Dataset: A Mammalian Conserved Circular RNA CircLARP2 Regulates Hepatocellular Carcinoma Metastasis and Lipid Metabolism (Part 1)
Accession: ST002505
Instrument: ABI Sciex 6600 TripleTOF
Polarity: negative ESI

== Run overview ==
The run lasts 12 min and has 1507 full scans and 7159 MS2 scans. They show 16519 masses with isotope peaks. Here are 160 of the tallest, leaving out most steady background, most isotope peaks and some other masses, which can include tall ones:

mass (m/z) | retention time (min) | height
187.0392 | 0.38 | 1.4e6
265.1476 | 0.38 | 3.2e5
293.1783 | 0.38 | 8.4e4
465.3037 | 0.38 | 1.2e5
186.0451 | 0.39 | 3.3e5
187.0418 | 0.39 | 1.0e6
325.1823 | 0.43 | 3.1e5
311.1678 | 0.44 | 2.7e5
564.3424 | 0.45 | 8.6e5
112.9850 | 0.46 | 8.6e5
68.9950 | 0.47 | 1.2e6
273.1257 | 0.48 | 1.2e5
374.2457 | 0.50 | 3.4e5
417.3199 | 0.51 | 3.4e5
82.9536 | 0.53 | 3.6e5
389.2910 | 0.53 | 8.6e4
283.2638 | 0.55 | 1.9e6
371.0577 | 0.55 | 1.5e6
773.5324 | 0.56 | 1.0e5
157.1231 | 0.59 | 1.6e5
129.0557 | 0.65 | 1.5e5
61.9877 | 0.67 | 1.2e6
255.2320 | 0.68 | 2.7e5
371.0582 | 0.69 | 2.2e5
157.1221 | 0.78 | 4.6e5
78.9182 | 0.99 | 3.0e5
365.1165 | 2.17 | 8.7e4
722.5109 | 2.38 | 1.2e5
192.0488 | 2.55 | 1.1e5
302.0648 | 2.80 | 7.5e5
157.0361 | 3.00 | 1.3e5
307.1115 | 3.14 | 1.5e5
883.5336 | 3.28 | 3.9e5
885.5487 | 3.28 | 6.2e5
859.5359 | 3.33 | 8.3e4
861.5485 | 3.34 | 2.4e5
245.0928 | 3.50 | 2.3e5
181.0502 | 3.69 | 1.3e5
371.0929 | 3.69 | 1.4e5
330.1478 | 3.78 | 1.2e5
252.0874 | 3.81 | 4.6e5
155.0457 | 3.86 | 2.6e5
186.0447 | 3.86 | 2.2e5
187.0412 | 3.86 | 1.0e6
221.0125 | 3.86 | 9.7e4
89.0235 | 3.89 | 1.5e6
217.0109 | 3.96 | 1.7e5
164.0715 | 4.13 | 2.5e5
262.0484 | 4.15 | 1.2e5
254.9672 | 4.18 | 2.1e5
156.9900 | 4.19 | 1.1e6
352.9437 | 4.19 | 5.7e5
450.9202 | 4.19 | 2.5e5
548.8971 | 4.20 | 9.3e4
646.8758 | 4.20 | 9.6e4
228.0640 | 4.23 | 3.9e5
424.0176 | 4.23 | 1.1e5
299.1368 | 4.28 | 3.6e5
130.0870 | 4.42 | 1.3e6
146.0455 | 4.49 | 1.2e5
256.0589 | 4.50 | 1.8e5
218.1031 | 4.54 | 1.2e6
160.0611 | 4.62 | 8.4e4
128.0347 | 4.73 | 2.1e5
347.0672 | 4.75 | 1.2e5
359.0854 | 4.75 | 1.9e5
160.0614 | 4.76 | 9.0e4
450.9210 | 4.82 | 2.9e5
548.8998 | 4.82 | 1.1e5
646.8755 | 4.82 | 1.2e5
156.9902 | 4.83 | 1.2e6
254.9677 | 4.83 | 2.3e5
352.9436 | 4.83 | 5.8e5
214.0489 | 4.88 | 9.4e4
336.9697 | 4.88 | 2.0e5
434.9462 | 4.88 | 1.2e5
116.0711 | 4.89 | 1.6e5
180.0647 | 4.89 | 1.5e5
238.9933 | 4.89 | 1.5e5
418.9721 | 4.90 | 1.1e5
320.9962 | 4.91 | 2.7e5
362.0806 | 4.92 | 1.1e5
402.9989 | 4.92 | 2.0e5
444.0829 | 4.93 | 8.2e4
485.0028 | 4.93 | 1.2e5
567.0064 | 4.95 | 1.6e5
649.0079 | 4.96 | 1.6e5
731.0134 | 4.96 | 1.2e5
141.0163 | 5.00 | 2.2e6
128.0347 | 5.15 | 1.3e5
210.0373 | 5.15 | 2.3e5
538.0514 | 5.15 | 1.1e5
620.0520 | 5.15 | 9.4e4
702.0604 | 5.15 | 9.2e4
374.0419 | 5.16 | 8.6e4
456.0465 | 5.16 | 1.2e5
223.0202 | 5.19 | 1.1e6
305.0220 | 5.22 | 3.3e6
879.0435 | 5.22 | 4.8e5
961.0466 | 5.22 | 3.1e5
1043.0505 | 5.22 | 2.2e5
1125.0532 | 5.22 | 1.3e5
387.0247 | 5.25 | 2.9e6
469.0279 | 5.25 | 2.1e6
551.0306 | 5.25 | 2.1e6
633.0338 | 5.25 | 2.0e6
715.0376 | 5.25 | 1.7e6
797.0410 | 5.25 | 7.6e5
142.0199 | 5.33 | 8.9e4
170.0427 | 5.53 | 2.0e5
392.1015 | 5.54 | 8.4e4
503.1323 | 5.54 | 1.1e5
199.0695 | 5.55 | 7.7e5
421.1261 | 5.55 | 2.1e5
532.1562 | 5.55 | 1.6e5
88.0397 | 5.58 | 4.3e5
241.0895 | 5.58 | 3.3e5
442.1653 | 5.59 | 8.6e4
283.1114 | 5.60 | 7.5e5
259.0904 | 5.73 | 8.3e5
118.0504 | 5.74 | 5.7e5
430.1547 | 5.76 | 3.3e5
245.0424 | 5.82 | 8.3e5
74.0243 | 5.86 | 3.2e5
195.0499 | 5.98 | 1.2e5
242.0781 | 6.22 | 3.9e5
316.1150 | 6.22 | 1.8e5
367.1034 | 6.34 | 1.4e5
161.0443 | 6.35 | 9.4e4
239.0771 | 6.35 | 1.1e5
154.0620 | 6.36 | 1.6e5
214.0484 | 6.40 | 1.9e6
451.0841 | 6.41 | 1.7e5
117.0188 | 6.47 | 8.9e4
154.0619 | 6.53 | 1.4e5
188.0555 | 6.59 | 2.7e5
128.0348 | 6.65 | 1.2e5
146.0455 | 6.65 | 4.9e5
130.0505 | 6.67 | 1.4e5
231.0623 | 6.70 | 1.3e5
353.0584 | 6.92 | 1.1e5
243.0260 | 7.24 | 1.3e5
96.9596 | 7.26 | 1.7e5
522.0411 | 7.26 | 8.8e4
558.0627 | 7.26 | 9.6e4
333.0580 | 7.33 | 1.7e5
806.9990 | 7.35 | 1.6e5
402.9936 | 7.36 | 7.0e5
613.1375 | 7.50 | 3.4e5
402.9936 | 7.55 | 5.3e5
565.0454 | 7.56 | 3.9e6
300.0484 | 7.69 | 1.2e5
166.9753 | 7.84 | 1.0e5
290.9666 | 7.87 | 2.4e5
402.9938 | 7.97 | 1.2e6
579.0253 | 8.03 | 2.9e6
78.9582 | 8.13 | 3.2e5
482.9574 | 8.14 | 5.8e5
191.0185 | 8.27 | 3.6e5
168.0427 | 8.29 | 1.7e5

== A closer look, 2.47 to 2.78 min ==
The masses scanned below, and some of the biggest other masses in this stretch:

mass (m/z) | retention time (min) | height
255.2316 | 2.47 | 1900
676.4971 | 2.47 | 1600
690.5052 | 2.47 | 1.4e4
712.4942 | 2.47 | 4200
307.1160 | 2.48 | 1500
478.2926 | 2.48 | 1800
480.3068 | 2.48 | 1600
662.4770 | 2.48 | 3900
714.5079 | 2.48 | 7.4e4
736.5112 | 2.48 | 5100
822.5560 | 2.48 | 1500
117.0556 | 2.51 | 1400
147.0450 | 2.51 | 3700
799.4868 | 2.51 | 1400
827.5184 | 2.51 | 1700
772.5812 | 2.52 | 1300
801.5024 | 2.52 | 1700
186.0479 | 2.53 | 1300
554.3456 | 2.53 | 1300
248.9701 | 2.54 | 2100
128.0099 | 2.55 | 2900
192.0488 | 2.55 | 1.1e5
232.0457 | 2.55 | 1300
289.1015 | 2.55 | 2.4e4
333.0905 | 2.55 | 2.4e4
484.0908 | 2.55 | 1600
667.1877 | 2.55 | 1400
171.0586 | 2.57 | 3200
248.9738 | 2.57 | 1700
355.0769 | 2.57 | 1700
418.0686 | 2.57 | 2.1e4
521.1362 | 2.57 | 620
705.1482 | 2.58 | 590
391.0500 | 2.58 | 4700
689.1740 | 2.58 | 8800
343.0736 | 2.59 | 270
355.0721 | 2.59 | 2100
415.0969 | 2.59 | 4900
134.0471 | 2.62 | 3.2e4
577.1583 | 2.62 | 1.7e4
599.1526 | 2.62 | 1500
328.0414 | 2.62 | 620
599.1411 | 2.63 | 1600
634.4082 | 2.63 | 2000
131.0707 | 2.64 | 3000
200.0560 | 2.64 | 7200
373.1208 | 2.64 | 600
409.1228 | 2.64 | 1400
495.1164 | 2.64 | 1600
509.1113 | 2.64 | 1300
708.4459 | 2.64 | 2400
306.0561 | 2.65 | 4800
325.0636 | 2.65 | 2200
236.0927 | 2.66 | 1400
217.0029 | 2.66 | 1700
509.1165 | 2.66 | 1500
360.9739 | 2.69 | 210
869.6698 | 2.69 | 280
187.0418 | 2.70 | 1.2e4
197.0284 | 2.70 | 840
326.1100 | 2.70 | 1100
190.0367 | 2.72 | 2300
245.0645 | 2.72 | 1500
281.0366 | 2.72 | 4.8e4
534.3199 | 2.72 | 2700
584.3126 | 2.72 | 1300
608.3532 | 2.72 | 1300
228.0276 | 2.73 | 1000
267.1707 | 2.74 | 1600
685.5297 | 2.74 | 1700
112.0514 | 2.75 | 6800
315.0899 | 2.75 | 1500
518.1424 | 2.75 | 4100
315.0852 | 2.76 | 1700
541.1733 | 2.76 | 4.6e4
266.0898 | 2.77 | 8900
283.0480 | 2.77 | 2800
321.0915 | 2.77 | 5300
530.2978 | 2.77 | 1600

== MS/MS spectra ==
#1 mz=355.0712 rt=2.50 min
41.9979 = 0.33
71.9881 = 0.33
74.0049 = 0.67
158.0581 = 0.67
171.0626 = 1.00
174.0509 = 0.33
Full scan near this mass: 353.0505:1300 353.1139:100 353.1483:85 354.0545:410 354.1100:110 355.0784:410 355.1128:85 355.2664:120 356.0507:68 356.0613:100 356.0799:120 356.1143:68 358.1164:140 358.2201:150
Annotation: Tentative composition C16H16N2NaO4S-. This ion alone may not settle the call.

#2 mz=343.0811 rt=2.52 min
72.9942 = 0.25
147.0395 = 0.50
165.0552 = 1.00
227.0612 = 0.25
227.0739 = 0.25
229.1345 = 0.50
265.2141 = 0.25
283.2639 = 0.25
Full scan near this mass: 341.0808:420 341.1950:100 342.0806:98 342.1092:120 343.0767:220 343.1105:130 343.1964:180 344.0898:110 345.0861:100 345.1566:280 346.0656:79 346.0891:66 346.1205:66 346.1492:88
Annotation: Tentative composition C18H15O7-. Some main peaks are unassigned, so the spectrum may be mixed.

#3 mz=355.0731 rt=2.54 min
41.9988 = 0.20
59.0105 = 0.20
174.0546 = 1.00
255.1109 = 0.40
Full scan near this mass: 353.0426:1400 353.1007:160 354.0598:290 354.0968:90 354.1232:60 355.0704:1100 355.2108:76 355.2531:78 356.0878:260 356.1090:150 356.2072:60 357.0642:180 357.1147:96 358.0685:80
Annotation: [M+Na-2H]- of C16H18N2O4S; probably Penicillin G, CC1(C)SC2C(NC(=O)Cc3ccccc3)C(=O)N2C1C(=O)O or a near isomer. This ion alone may not settle the call. (p = 0.84).
Annotated peaks: 41.9988: CNO-

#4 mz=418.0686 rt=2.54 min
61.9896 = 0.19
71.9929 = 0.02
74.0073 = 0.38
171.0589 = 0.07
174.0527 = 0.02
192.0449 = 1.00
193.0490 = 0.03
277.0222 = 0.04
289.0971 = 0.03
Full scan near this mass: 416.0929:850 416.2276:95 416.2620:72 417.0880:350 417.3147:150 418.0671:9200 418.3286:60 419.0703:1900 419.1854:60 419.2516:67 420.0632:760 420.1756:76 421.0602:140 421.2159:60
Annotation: Ranked ion formulas (unconfirmed): C16H15F3N3O5S-, score 0.36.

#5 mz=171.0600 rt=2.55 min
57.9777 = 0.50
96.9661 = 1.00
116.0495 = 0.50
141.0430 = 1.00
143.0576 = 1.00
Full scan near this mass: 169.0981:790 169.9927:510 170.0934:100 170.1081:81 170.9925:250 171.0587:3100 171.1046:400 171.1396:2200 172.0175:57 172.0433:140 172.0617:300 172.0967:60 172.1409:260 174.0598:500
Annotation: Tentative composition C7H11N2OS-. This ion alone may not settle the call. Some main peaks are unassigned, so the spectrum may be mixed.

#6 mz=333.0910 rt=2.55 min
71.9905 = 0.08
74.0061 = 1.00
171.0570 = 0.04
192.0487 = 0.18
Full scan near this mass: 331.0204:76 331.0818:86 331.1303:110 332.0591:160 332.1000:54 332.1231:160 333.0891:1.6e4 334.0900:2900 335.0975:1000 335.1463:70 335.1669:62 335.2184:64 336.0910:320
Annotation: Elutes with scan 3, and the two masses fit one molecule, C16H18N2O4S, as [M+Na-2H]- there and [M-H]- here. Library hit: Penicillin G; C16H18N2O4S; [M-H]-; CC1(C)SC2C(N=C(O)Cc3ccccc3)C(=O)N2C1C(=O)O.
Annotated peaks: 71.9905: C2H2NS- | 74.0061: C2H4NS- | 171.0570: C10H7N2O- | 192.0487: C10H10NOS-

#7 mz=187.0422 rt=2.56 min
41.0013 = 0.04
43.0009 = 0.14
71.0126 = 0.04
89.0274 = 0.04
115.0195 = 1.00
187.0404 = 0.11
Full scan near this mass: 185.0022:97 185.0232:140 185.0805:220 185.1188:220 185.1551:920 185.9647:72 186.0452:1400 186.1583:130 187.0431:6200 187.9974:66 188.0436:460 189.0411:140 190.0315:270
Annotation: Ranked ion formulas (unconfirmed): C8H11O3S-, score 0.69. The first would be C8H12O3S as [M-H]-.

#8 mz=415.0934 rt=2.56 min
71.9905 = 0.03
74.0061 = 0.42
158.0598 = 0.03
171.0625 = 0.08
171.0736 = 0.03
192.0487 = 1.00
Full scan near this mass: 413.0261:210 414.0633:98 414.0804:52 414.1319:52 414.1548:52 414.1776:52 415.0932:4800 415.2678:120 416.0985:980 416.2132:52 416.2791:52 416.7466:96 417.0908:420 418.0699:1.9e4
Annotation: Ranked ion formulas (unconfirmed): C15H19N4O8S-, score 0.31.

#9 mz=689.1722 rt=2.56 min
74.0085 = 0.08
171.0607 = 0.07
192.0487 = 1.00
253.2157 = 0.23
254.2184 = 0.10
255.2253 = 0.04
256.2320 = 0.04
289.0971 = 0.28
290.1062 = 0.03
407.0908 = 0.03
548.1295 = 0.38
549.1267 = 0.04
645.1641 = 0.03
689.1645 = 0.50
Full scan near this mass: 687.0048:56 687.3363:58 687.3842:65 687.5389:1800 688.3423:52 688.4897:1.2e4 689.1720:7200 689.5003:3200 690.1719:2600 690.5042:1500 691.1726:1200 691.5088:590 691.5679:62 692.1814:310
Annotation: Ion formula C32H34N4NaO8S2-; adduct and structure open. This ion alone may not settle the call. (p = 0.95)

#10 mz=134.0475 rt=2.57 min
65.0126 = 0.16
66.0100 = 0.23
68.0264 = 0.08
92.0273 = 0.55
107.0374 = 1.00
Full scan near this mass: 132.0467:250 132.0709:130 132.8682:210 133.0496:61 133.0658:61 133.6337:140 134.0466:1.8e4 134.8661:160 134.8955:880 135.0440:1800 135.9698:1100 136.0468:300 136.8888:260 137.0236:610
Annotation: Level 2: Adenine | C5H5N5 | [M-H]- | Nc1ncnc2[nH]cnc12.
Annotated peaks: 107.0374: C4H3N4- (HCN lost)

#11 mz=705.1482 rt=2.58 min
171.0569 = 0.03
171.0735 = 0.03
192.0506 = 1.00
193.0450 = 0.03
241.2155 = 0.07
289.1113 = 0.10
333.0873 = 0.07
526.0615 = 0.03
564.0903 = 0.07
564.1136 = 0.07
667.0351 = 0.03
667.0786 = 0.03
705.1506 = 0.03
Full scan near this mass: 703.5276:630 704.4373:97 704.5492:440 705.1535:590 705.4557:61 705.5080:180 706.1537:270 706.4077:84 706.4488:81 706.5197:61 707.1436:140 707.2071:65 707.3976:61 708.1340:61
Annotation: Ranked ion formulas (unconfirmed): C22H34N4O20P-, score 0.09. The spectrum may be mixed.

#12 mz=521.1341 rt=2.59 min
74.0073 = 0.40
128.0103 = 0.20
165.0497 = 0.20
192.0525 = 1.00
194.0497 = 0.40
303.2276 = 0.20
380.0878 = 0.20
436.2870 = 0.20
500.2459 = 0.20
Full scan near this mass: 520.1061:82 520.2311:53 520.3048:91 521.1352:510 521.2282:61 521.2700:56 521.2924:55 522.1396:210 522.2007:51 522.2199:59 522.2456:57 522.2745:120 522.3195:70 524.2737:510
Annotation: Ranked ion formulas (unconfirmed): C22H25N4O9S-, score 0.13.

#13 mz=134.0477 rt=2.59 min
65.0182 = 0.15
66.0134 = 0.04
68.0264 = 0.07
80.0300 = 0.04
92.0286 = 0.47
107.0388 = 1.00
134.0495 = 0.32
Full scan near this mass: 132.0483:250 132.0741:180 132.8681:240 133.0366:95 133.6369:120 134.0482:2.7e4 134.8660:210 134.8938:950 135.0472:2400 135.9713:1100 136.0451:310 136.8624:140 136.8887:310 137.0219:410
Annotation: Ion formula C5H4N5-; adduct and structure open. A better scan would help confirm this. Some main peaks are unassigned, so the spectrum may be mixed.

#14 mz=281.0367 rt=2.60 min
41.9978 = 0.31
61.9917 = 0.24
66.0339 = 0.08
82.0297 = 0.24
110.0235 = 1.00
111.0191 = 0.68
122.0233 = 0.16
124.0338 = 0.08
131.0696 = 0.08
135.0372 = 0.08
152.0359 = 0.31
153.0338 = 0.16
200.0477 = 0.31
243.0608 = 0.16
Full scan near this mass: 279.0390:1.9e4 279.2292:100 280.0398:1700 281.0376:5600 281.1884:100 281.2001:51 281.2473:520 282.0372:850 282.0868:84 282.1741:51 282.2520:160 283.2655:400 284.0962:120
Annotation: By mass alone: 82.0297 C4H4NO-. Ranked ion formulas (unconfirmed): C8H14N2O5PS-, score 0.31.

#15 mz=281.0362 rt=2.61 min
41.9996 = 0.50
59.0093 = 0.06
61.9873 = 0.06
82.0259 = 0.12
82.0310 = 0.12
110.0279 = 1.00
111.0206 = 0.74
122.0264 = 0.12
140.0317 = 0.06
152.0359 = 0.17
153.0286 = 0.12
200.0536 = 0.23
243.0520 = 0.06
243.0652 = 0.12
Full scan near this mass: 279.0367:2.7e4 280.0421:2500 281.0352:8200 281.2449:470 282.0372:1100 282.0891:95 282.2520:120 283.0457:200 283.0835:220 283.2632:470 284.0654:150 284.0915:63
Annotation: By mass alone: 82.0310 C4H4NO-. Ranked ion formulas (unconfirmed): C8H14N2O5PS-, score 0.19.

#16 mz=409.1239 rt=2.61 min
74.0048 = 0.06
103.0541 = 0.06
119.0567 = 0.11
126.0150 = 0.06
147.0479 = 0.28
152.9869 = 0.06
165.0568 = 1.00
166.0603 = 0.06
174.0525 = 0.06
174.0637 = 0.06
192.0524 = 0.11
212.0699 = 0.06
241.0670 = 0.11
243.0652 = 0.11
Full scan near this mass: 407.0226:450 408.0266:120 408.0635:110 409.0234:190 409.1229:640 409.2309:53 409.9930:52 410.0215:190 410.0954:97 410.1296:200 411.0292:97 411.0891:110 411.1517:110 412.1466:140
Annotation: No annotation.

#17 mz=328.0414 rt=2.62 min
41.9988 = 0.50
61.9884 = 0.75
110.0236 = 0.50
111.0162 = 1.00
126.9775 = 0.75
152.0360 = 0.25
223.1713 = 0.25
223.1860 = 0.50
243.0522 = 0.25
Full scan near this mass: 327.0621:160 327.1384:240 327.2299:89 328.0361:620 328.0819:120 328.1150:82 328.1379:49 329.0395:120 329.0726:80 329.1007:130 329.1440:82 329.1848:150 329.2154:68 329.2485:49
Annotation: Ion formula C23H6NO2-; adduct and structure open. Possibly formed in the source. Some main peaks are unassigned, so the spectrum may be mixed.

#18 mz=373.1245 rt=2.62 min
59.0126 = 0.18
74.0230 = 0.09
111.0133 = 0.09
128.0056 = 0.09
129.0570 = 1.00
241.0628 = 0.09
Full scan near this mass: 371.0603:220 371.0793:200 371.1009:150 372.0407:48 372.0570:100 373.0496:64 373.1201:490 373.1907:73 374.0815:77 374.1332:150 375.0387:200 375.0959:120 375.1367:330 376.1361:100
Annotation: By mass alone: 74.0230 C2H4NO2-, 59.0126 C2H3O2-. Ranked ion formulas (unconfirmed): C19H21N2O4S-, score 0.11.

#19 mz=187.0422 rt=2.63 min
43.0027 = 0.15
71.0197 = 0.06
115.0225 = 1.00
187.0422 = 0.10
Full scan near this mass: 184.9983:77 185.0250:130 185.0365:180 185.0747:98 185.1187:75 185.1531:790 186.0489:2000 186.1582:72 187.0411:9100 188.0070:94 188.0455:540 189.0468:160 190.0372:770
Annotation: Tentative composition C8H11O3S-. (p = 0.51).
Annotated peaks: 115.0225: C5H7OS- (C3H4O2 lost) | 187.0422: precursor

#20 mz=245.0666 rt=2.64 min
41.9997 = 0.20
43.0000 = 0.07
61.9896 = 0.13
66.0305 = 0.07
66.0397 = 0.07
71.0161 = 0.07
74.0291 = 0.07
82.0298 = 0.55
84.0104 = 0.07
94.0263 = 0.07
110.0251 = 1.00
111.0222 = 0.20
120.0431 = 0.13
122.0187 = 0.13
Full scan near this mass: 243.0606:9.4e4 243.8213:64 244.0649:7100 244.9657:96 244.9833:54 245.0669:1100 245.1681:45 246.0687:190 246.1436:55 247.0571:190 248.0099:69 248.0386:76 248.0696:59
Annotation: By mass alone: 110.0251 C5H4NO2-, 82.0298 C4H4NO-. Ranked ion formulas (unconfirmed): C11H9N4O3-, score 0.15.

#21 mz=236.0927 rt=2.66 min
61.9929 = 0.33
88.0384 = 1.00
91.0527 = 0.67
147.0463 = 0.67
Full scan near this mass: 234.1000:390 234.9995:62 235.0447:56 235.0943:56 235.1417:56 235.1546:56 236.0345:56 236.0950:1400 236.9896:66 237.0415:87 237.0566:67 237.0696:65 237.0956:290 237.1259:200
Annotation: Ion formula C12H14NO4-; adduct and structure open. Some main peaks are unassigned, so the spectrum may be mixed.

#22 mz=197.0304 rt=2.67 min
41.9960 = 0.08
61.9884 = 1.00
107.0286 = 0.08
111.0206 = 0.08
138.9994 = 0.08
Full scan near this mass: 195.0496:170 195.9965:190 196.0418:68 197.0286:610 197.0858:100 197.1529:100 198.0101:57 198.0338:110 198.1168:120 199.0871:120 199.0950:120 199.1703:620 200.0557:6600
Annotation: Ranked ion formulas (unconfirmed): C6H5N4O4-, score 0.12.

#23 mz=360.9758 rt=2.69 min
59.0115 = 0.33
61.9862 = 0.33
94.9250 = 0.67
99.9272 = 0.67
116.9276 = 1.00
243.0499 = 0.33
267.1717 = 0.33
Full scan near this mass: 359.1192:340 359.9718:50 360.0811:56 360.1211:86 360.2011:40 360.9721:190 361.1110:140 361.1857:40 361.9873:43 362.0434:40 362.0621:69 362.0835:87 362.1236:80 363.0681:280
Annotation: Reads as inorganic or metal-containing ion. (p = 0.65)

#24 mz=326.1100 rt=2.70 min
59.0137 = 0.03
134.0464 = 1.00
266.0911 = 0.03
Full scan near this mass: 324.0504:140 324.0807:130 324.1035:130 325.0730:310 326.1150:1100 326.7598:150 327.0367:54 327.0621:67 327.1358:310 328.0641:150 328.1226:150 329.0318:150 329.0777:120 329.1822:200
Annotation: Likely Adenosine, Nc1ncnc2c1ncn2C1OC(CO)C(O)C1O (C10H13N5O4, [M+CH3COO]-). (p = 0.72). Likely class: Purine nucleosides.
Candidates for C10H13N5O4 [M+CH3COO]-, with the chance of each: Adenosine, Nc1ncnc2c1ncn2C1OC(CO)C(O)C1O (72%) | something else (28%)

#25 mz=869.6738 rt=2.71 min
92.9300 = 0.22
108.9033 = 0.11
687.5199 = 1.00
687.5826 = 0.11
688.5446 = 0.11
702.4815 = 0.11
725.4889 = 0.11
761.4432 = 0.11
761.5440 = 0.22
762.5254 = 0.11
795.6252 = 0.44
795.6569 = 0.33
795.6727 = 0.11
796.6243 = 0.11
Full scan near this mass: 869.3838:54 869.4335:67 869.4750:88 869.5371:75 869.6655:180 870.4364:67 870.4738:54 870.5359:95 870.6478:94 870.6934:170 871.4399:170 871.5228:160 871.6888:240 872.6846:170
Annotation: A weak lead: SM 42:3;O2, C47H91N2O6P, [M+CH3COO]-. (p = 0.51) The spectrum may be mixed.
Annotated peaks: 795.6252: C47H88O7P- (C2H6N2O lost) | 795.6727: C47H92N2O5P- (C2H2O3 lost) | 796.6243: C46H87NO7P- (C3H7NO lost)

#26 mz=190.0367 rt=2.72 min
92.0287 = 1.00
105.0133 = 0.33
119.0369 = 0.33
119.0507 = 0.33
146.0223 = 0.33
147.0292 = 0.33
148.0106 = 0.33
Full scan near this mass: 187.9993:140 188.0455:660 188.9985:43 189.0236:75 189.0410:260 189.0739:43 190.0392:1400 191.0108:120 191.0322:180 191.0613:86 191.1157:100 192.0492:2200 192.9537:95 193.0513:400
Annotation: Tentative composition C7H4N5O2-. A better scan would help confirm this. Some main peaks are unassigned, so the spectrum may be mixed.

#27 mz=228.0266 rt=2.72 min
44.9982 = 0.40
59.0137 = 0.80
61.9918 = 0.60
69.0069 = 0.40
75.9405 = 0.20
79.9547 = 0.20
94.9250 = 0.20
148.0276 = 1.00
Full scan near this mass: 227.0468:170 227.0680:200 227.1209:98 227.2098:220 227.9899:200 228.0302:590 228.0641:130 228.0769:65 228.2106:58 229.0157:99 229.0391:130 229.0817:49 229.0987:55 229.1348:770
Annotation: By mass alone: 59.0137 C2H3O2-. Ranked ion formulas (unconfirmed): C5H11NO7P-, score 0.12.

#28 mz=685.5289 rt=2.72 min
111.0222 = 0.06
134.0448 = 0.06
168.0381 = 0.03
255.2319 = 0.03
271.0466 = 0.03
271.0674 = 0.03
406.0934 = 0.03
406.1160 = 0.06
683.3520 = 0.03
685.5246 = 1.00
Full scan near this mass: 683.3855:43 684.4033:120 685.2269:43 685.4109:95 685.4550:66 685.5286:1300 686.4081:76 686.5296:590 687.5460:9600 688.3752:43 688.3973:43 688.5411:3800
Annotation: Tentative composition C38H74N2O6P-. A better scan would help confirm this.

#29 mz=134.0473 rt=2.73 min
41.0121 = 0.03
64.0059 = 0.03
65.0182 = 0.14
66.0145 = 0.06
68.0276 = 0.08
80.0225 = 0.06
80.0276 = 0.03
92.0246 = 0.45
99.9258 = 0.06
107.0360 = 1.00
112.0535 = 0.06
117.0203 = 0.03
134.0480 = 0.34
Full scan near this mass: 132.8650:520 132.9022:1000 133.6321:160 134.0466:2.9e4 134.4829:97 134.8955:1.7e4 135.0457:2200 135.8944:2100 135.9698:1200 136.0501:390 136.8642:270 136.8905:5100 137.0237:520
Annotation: [M-H]- of Adenine (C5H5N5); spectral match. Nc1ncnc2[nH]cnc12.
Annotated peaks: 92.0246: C4H2N3- (CH2N2 lost) | 107.0360: C4H3N4- (HCN lost) | 134.0480: precursor

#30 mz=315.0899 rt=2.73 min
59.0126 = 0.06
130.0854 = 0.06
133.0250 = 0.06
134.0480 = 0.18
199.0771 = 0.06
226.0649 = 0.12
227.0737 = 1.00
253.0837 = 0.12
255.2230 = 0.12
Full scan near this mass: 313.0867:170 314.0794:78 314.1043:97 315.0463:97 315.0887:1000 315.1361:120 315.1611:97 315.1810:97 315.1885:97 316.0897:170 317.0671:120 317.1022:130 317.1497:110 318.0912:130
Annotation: Tentative composition C17H15O6-. A better scan would help confirm this. Some main peaks are unassigned, so the spectrum may be mixed.

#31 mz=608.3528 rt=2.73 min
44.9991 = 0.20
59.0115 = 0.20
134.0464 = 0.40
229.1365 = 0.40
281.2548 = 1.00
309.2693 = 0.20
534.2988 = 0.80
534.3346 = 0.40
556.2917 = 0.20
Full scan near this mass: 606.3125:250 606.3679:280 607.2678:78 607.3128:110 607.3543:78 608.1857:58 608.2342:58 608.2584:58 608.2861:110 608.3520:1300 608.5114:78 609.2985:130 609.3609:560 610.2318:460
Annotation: Tentative composition C29H55NO10P-. A better scan would help confirm this.

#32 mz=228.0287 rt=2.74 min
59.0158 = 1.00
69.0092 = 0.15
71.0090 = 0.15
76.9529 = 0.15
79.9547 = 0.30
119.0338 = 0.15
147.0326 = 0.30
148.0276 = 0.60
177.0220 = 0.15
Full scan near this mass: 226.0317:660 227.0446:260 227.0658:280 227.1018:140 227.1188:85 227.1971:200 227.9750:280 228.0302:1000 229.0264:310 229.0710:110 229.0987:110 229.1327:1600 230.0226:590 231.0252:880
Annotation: Tentative composition C7H7ClN5O2-. This ion alone may not settle the call. Some main peaks are unassigned, so the spectrum may be mixed.

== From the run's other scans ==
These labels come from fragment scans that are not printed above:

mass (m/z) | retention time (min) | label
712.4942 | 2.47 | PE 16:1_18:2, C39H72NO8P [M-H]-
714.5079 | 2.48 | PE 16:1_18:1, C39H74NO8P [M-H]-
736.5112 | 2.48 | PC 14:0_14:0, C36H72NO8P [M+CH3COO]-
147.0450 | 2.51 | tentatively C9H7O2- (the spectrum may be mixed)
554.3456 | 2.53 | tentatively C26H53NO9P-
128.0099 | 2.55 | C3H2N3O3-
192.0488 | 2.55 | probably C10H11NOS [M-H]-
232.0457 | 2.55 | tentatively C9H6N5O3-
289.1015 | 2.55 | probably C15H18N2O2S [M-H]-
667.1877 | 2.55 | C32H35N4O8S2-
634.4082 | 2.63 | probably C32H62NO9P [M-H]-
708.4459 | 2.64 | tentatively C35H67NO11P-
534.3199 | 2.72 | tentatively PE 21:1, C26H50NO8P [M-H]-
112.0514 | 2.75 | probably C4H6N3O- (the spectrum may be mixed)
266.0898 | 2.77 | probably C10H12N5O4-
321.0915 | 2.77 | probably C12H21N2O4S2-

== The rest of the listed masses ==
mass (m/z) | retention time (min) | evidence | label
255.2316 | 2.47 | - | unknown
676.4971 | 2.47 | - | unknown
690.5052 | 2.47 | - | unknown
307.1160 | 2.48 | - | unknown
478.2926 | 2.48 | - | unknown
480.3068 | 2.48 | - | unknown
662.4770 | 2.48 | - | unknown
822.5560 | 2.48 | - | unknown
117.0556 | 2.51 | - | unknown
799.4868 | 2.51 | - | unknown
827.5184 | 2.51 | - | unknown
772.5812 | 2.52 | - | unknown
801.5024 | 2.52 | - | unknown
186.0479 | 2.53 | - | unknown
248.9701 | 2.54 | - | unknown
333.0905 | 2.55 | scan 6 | putatively Penicillin G, C16H18N2O4S [M-H]-
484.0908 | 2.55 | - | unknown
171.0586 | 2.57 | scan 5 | tentatively C7H11N2OS- (the spectrum may be mixed)
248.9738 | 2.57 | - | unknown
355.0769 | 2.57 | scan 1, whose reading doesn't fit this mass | unknown
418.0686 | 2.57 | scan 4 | unknown
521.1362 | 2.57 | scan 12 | unknown
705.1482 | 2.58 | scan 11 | unknown
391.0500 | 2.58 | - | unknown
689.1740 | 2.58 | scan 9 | probably C32H34N4NaO8S2-
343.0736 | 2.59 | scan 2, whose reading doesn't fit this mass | unknown
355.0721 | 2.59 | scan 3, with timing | probably [M+Na-2H]- of the molecule that gives 333.0905 (putatively Penicillin G)
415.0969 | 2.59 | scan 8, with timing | probably [M-H+CH3COONa]- of the molecule that gives 333.0905 (putatively Penicillin G)
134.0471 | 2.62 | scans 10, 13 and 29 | putatively Adenine, C5H5N5 [M-H]-
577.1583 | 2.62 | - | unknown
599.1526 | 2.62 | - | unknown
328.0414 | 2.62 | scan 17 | probably C23H6NO2- (the spectrum may be mixed)
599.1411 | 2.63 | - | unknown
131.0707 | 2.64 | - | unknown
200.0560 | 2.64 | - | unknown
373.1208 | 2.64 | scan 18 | unknown
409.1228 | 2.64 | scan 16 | unknown
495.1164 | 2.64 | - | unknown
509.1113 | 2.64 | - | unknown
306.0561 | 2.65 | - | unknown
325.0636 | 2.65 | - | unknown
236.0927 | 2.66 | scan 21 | probably C12H14NO4- (the spectrum may be mixed)
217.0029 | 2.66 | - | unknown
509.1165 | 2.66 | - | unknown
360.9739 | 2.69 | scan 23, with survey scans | probably an isotope peak of 358.9786
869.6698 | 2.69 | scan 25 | tentatively SM 42:3;O2, C47H91N2O6P [M+CH3COO]- (the spectrum may be mixed)
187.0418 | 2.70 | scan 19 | tentatively C8H11O3S-
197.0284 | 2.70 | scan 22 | unknown
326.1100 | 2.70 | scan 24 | likely Adenosine, C10H13N5O4 [M+CH3COO]-
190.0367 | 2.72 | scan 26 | tentatively C7H4N5O2- (the spectrum may be mixed)
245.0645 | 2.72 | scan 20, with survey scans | probably an isotope peak of 243.0617
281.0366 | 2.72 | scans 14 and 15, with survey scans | probably an isotope peak of 279.0382
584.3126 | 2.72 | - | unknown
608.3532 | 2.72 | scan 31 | tentatively C29H55NO10P-
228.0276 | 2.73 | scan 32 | tentatively C7H7ClN5O2- (the spectrum may be mixed)
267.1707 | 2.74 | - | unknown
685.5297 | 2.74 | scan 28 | tentatively C38H74N2O6P-
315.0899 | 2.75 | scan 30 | tentatively C17H15O6- (the spectrum may be mixed)
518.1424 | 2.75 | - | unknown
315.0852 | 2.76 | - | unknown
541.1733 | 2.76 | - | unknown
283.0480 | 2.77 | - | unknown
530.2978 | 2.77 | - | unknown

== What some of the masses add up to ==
- At 2.55 min, 3 masses probably come from one molecule, putatively Penicillin G (C16H18N2O4S): 333.0905 [M-H]-, 355.0721 [M+Na-2H]- and 415.0969 [M-H+CH3COONa]-.